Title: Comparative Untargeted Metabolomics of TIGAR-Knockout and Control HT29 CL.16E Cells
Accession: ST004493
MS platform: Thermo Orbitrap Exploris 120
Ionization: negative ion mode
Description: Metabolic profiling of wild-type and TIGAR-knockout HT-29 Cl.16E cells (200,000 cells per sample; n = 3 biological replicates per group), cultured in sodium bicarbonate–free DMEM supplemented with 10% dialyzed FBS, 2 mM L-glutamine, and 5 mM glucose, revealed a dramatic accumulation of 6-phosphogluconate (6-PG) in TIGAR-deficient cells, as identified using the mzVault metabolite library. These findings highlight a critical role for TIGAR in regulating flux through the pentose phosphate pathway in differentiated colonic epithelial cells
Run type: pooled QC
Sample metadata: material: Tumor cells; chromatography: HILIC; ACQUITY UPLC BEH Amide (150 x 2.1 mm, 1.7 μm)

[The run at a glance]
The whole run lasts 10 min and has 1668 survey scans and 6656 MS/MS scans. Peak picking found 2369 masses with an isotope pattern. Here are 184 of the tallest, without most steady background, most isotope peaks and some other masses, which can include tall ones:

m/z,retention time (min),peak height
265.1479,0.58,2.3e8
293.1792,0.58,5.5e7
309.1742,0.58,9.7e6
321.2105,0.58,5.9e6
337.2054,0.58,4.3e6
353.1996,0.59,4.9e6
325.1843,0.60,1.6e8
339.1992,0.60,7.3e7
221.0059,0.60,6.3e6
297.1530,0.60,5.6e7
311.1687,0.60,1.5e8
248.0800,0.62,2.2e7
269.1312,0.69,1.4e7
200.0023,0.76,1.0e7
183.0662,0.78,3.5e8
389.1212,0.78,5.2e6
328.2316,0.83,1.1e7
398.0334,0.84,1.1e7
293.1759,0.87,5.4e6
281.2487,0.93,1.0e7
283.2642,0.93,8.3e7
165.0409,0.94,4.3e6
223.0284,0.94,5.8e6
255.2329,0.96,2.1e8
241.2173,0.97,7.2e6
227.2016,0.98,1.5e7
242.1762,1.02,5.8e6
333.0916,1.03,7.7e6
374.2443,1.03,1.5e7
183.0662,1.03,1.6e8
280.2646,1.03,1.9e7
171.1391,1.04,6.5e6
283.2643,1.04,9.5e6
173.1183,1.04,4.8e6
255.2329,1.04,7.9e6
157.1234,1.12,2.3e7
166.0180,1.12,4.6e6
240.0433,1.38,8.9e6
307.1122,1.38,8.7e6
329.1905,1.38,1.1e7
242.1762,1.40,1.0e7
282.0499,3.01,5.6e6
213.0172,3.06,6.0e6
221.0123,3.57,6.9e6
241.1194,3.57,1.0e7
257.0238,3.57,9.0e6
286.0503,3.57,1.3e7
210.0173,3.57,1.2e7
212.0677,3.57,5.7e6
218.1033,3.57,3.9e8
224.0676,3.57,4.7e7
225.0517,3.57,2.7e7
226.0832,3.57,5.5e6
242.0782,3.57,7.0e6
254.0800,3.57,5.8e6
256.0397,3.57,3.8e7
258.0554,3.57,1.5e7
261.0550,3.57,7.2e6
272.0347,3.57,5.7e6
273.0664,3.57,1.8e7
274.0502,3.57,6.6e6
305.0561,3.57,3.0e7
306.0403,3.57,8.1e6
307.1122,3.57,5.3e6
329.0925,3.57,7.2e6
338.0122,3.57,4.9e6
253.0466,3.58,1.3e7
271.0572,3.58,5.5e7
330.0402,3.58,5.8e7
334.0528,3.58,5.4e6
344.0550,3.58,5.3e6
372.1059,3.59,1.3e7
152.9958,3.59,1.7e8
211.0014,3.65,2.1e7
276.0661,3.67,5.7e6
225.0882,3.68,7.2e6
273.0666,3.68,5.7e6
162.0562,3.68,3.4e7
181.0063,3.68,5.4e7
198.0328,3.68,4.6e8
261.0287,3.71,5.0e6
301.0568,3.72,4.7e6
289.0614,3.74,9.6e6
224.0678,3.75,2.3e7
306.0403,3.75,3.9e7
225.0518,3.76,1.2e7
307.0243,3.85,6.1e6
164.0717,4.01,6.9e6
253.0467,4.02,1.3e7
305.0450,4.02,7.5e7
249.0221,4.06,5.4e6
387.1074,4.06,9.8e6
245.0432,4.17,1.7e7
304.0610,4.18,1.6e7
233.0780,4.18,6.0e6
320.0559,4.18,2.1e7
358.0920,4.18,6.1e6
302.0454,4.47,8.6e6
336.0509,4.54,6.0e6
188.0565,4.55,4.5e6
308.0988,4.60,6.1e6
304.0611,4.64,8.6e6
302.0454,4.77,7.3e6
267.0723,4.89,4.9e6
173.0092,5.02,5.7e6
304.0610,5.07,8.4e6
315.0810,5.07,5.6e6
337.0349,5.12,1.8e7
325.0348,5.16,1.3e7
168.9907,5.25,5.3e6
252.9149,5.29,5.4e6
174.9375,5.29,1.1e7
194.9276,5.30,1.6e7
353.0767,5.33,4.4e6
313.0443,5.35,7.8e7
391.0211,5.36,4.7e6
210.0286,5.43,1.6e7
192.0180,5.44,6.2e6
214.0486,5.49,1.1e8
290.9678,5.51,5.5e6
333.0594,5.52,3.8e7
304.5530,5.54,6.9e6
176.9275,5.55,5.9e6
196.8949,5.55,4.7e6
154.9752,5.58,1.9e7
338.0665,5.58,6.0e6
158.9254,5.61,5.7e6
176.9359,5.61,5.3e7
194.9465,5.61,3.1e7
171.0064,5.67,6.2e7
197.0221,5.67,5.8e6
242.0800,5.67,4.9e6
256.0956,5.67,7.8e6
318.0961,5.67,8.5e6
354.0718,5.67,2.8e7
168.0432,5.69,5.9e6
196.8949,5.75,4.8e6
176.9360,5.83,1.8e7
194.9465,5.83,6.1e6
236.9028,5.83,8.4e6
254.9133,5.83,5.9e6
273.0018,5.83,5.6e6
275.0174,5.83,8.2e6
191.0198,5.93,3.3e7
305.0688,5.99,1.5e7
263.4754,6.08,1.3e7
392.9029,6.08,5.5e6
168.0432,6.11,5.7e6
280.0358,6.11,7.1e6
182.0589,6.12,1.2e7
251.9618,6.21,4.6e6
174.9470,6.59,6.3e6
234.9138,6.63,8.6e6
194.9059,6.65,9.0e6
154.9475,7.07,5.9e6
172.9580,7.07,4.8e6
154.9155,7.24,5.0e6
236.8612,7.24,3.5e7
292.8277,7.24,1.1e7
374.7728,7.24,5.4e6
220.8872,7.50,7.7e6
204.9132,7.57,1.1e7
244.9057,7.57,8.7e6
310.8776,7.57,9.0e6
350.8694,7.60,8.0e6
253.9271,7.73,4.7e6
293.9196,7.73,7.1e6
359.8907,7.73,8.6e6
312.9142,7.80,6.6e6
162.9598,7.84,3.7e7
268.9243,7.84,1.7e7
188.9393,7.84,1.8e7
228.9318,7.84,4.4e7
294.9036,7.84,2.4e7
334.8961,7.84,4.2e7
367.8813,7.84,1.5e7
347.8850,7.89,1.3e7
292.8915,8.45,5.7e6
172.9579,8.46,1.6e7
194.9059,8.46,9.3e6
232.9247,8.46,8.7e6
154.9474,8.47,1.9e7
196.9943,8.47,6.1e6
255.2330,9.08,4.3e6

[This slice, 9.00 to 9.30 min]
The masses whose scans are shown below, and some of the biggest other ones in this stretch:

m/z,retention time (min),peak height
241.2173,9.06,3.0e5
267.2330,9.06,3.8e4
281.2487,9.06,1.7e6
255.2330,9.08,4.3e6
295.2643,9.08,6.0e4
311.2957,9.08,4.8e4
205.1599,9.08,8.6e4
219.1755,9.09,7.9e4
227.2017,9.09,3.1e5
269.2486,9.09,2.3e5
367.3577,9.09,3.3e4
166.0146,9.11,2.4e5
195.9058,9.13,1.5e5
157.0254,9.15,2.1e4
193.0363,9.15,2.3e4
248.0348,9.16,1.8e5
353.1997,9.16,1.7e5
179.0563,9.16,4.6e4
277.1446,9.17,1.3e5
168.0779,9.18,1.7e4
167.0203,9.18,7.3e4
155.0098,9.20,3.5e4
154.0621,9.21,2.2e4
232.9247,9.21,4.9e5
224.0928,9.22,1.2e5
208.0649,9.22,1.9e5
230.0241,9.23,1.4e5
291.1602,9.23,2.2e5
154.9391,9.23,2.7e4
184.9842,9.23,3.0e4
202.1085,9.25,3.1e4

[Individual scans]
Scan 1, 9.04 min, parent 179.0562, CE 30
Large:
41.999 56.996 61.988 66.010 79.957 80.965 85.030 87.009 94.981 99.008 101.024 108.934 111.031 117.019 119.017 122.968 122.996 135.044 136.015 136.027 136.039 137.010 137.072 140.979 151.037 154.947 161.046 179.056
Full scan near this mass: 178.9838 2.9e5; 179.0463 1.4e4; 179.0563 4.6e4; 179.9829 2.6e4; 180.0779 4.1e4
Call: Tentative composition C6H11O6-. The spectrum may be mixed.

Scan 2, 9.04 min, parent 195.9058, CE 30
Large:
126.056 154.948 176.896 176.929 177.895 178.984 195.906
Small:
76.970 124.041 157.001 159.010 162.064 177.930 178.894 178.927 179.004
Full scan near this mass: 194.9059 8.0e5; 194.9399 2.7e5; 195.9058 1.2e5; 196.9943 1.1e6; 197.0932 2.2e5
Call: Likely inorganic or metal-containing ion. Confidence 0.80.

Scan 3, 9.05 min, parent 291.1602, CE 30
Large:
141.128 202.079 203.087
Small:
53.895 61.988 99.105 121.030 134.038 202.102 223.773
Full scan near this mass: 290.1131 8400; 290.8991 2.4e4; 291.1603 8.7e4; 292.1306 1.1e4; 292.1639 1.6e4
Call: C17H23O4-; most likely C17H24O4 as [M-H]-. No structure assigned.

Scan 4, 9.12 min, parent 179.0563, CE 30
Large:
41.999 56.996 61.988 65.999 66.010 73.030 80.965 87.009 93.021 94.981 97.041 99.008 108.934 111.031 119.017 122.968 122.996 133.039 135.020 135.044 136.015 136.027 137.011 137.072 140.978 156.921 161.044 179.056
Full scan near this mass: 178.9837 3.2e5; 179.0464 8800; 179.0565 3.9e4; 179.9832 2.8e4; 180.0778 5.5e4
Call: Tentative composition C6H11O6-. A better scan would help confirm this. The spectrum may be mixed.

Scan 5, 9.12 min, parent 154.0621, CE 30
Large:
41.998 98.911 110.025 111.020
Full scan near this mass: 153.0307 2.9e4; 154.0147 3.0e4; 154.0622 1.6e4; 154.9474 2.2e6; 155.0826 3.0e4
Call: Ion formula C6H8N3O2-; adduct and structure open. Confidence 1.00.
Peaks:
- 111.020 C4H3N2O2- loss of C2H5N
- 110.025 C5H4NO2- loss of CH4N2
- 41.998 CNO-

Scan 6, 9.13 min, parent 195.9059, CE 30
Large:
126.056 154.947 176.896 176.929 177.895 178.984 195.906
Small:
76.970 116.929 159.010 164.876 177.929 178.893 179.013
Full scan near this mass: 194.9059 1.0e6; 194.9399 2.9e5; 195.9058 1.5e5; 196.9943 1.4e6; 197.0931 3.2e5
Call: Likely inorganic or metal-containing ion. Confidence 0.80.

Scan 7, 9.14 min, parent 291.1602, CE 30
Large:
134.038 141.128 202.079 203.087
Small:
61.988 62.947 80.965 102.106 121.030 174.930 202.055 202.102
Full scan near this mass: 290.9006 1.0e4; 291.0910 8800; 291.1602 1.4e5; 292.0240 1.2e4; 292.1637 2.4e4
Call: C17H23O4-; most likely C17H24O4 as [M-H]-. No structure assigned.

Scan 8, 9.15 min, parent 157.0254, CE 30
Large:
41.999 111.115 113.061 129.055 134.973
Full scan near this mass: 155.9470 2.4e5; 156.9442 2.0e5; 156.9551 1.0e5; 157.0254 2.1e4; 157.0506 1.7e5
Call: Ion formula C5H5N2O4-; adduct and structure open. A better scan would help confirm this. The spectrum may be mixed.

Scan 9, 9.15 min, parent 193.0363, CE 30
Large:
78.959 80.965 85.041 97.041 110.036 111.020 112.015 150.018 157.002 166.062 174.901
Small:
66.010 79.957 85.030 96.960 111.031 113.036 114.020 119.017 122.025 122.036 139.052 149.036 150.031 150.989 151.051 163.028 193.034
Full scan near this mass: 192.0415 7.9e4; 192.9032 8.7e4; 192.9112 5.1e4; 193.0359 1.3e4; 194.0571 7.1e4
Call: Low-mass fragments fit 150.031 C6H4N3O2-, 122.036 C5H4N3O-, 113.036 C4H5N2O2-, 111.020 C4H3N2O2-, 110.036 C4H4N3O-, 97.041 C4H5N2O-, 85.041 C3H5N2O-, 85.030 C4H5O2-. The spectrum may be mixed.

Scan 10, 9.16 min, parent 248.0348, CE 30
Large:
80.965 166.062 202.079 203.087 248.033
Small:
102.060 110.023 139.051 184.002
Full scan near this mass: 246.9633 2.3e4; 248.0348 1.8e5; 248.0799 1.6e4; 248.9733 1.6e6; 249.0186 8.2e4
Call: Tentative composition C7H10N3O5S-. Some main peaks are unassigned, so the spectrum may be mixed.

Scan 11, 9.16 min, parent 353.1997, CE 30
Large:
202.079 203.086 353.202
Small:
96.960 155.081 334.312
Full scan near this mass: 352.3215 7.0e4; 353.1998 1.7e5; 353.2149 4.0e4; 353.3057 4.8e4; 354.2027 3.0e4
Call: Reads as copper adduct ion (CuC16H36NO3-). Confidence 0.57.

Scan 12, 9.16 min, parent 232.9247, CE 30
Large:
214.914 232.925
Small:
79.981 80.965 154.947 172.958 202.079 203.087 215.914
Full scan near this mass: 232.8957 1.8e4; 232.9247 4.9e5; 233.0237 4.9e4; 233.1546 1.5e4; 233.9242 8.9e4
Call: Likely inorganic or metal-containing ion. Confidence 0.80.

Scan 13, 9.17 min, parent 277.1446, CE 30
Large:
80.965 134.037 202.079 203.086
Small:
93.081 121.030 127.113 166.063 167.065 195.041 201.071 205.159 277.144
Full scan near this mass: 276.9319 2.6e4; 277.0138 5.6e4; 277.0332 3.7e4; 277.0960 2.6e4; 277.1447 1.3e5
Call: Ion formula C16H21O4-; adduct and structure open. The spectrum may be mixed.

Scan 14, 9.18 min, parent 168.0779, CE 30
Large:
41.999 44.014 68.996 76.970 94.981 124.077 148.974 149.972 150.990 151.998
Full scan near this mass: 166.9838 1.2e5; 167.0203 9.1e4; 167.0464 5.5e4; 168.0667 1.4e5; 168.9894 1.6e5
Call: Ion formula C7H10N3O2-; adduct and structure open. A better scan would help confirm this. The spectrum may be mixed.

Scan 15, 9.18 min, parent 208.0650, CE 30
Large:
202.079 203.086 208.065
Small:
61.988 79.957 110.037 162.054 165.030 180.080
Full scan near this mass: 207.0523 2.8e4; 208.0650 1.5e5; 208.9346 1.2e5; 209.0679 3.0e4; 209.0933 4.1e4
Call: Tentative composition C7H14NO4S-. Some main peaks are unassigned, so the spectrum may be mixed.

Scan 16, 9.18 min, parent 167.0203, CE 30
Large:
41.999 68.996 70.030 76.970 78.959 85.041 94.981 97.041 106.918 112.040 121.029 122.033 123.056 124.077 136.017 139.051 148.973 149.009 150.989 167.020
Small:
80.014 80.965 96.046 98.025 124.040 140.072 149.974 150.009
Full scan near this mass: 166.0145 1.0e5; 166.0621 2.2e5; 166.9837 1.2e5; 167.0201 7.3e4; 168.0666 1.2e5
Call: Losses from the precursor: H2O to 149.009. Low-mass fragments fit 112.040 C5H6NO2-, 98.025 C4H4NO2-, 96.046 C5H6NO-. The spectrum may be mixed.

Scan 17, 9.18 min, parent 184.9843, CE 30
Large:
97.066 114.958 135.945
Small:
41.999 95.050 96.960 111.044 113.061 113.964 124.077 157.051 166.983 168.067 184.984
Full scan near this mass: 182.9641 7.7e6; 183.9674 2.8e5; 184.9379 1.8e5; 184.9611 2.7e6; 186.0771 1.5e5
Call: Not annotated. The spectrum may be mixed.

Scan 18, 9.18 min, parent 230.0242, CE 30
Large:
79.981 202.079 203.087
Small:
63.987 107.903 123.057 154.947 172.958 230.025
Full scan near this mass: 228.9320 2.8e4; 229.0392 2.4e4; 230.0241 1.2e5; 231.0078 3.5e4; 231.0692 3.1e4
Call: Ion formula C7H8N3O4S-; adduct and structure open. Some main peaks are unassigned, so the spectrum may be mixed.

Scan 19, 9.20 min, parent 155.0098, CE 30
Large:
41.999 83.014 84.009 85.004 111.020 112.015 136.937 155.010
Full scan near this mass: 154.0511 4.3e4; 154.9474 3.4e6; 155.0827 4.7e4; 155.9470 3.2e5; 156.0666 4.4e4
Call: Losses from the precursor: CO2 to 111.020. Low-mass fragments fit 111.020 C4H3N2O2-, 84.009 C3H2NO2-, 83.014 C4H3O2-. The spectrum may be mixed.

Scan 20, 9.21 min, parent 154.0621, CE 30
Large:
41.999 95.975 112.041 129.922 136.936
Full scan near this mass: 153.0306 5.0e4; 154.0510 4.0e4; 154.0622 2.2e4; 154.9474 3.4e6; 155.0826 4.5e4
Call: Ion formula C6H8N3O2-; adduct and structure open. Confidence 1.00.
Peaks:
- 112.041 C5H6NO2- loss of CH2N2
- 41.999 CNO-

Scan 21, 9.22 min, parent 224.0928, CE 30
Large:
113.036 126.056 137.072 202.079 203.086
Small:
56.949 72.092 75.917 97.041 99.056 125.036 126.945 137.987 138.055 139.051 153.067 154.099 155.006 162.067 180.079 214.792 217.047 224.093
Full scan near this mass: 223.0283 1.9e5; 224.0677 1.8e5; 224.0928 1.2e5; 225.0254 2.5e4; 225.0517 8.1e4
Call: Low-mass fragments fit 126.056 C6H8NO2-. The spectrum may be mixed.

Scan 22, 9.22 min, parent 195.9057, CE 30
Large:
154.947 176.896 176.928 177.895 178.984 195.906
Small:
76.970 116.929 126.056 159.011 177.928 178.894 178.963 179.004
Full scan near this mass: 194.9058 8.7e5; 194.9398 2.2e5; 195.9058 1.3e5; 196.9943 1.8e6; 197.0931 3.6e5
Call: Likely inorganic or metal-containing ion. Confidence 0.80.

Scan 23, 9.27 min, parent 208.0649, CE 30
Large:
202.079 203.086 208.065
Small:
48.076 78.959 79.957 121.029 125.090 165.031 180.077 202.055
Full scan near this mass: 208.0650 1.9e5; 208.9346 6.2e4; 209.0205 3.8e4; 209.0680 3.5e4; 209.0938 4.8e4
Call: Tentative composition C7H14NO4S-. Some main peaks are unassigned, so the spectrum may be mixed.

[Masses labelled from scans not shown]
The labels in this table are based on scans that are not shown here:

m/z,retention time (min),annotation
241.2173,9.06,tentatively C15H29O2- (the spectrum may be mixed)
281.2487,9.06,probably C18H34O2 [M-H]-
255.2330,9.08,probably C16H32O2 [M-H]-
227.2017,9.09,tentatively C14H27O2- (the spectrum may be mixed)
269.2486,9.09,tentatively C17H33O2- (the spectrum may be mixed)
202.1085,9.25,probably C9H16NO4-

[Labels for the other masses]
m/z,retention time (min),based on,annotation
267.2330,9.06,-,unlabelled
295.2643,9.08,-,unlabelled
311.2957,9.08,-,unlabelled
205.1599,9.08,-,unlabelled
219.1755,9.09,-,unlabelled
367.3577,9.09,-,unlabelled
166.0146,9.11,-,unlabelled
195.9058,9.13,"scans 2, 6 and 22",probably an inorganic or metal-containing ion
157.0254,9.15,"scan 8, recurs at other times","probably C5H5N2O4- (the spectrum may be mixed) (perhaps background, or a peak's tail)"
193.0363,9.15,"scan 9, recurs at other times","unlabelled (perhaps background, or a peak's tail)"
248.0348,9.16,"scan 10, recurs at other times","tentatively C7H10N3O5S- (the spectrum may be mixed) (perhaps background, or a peak's tail)"
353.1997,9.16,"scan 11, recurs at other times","probably a copper adduct ion (perhaps background, or a peak's tail)"
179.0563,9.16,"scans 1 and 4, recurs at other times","tentatively C6H11O6- (the spectrum may be mixed) (perhaps background, or a peak's tail)"
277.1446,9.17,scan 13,probably C16H21O4- (the spectrum may be mixed)
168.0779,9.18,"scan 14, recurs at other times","probably C7H10N3O2- (the spectrum may be mixed) (perhaps background, or a peak's tail)"
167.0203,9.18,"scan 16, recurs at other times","unlabelled (perhaps background, or a peak's tail)"
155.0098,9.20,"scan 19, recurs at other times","unlabelled (perhaps background, or a peak's tail)"
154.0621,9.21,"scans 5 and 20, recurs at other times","C6H8N3O2- (perhaps background, or a peak's tail)"
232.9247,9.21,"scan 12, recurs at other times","probably an inorganic or metal-containing ion (perhaps background, or a peak's tail)"
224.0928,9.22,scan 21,unlabelled
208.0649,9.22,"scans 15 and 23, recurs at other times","tentatively C7H14NO4S- (the spectrum may be mixed) (perhaps background, or a peak's tail)"
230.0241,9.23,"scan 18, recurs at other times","probably C7H8N3O4S- (the spectrum may be mixed) (perhaps background, or a peak's tail)"
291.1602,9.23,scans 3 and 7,probably C17H24O4 [M-H]-
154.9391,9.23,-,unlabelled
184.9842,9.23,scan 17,unlabelled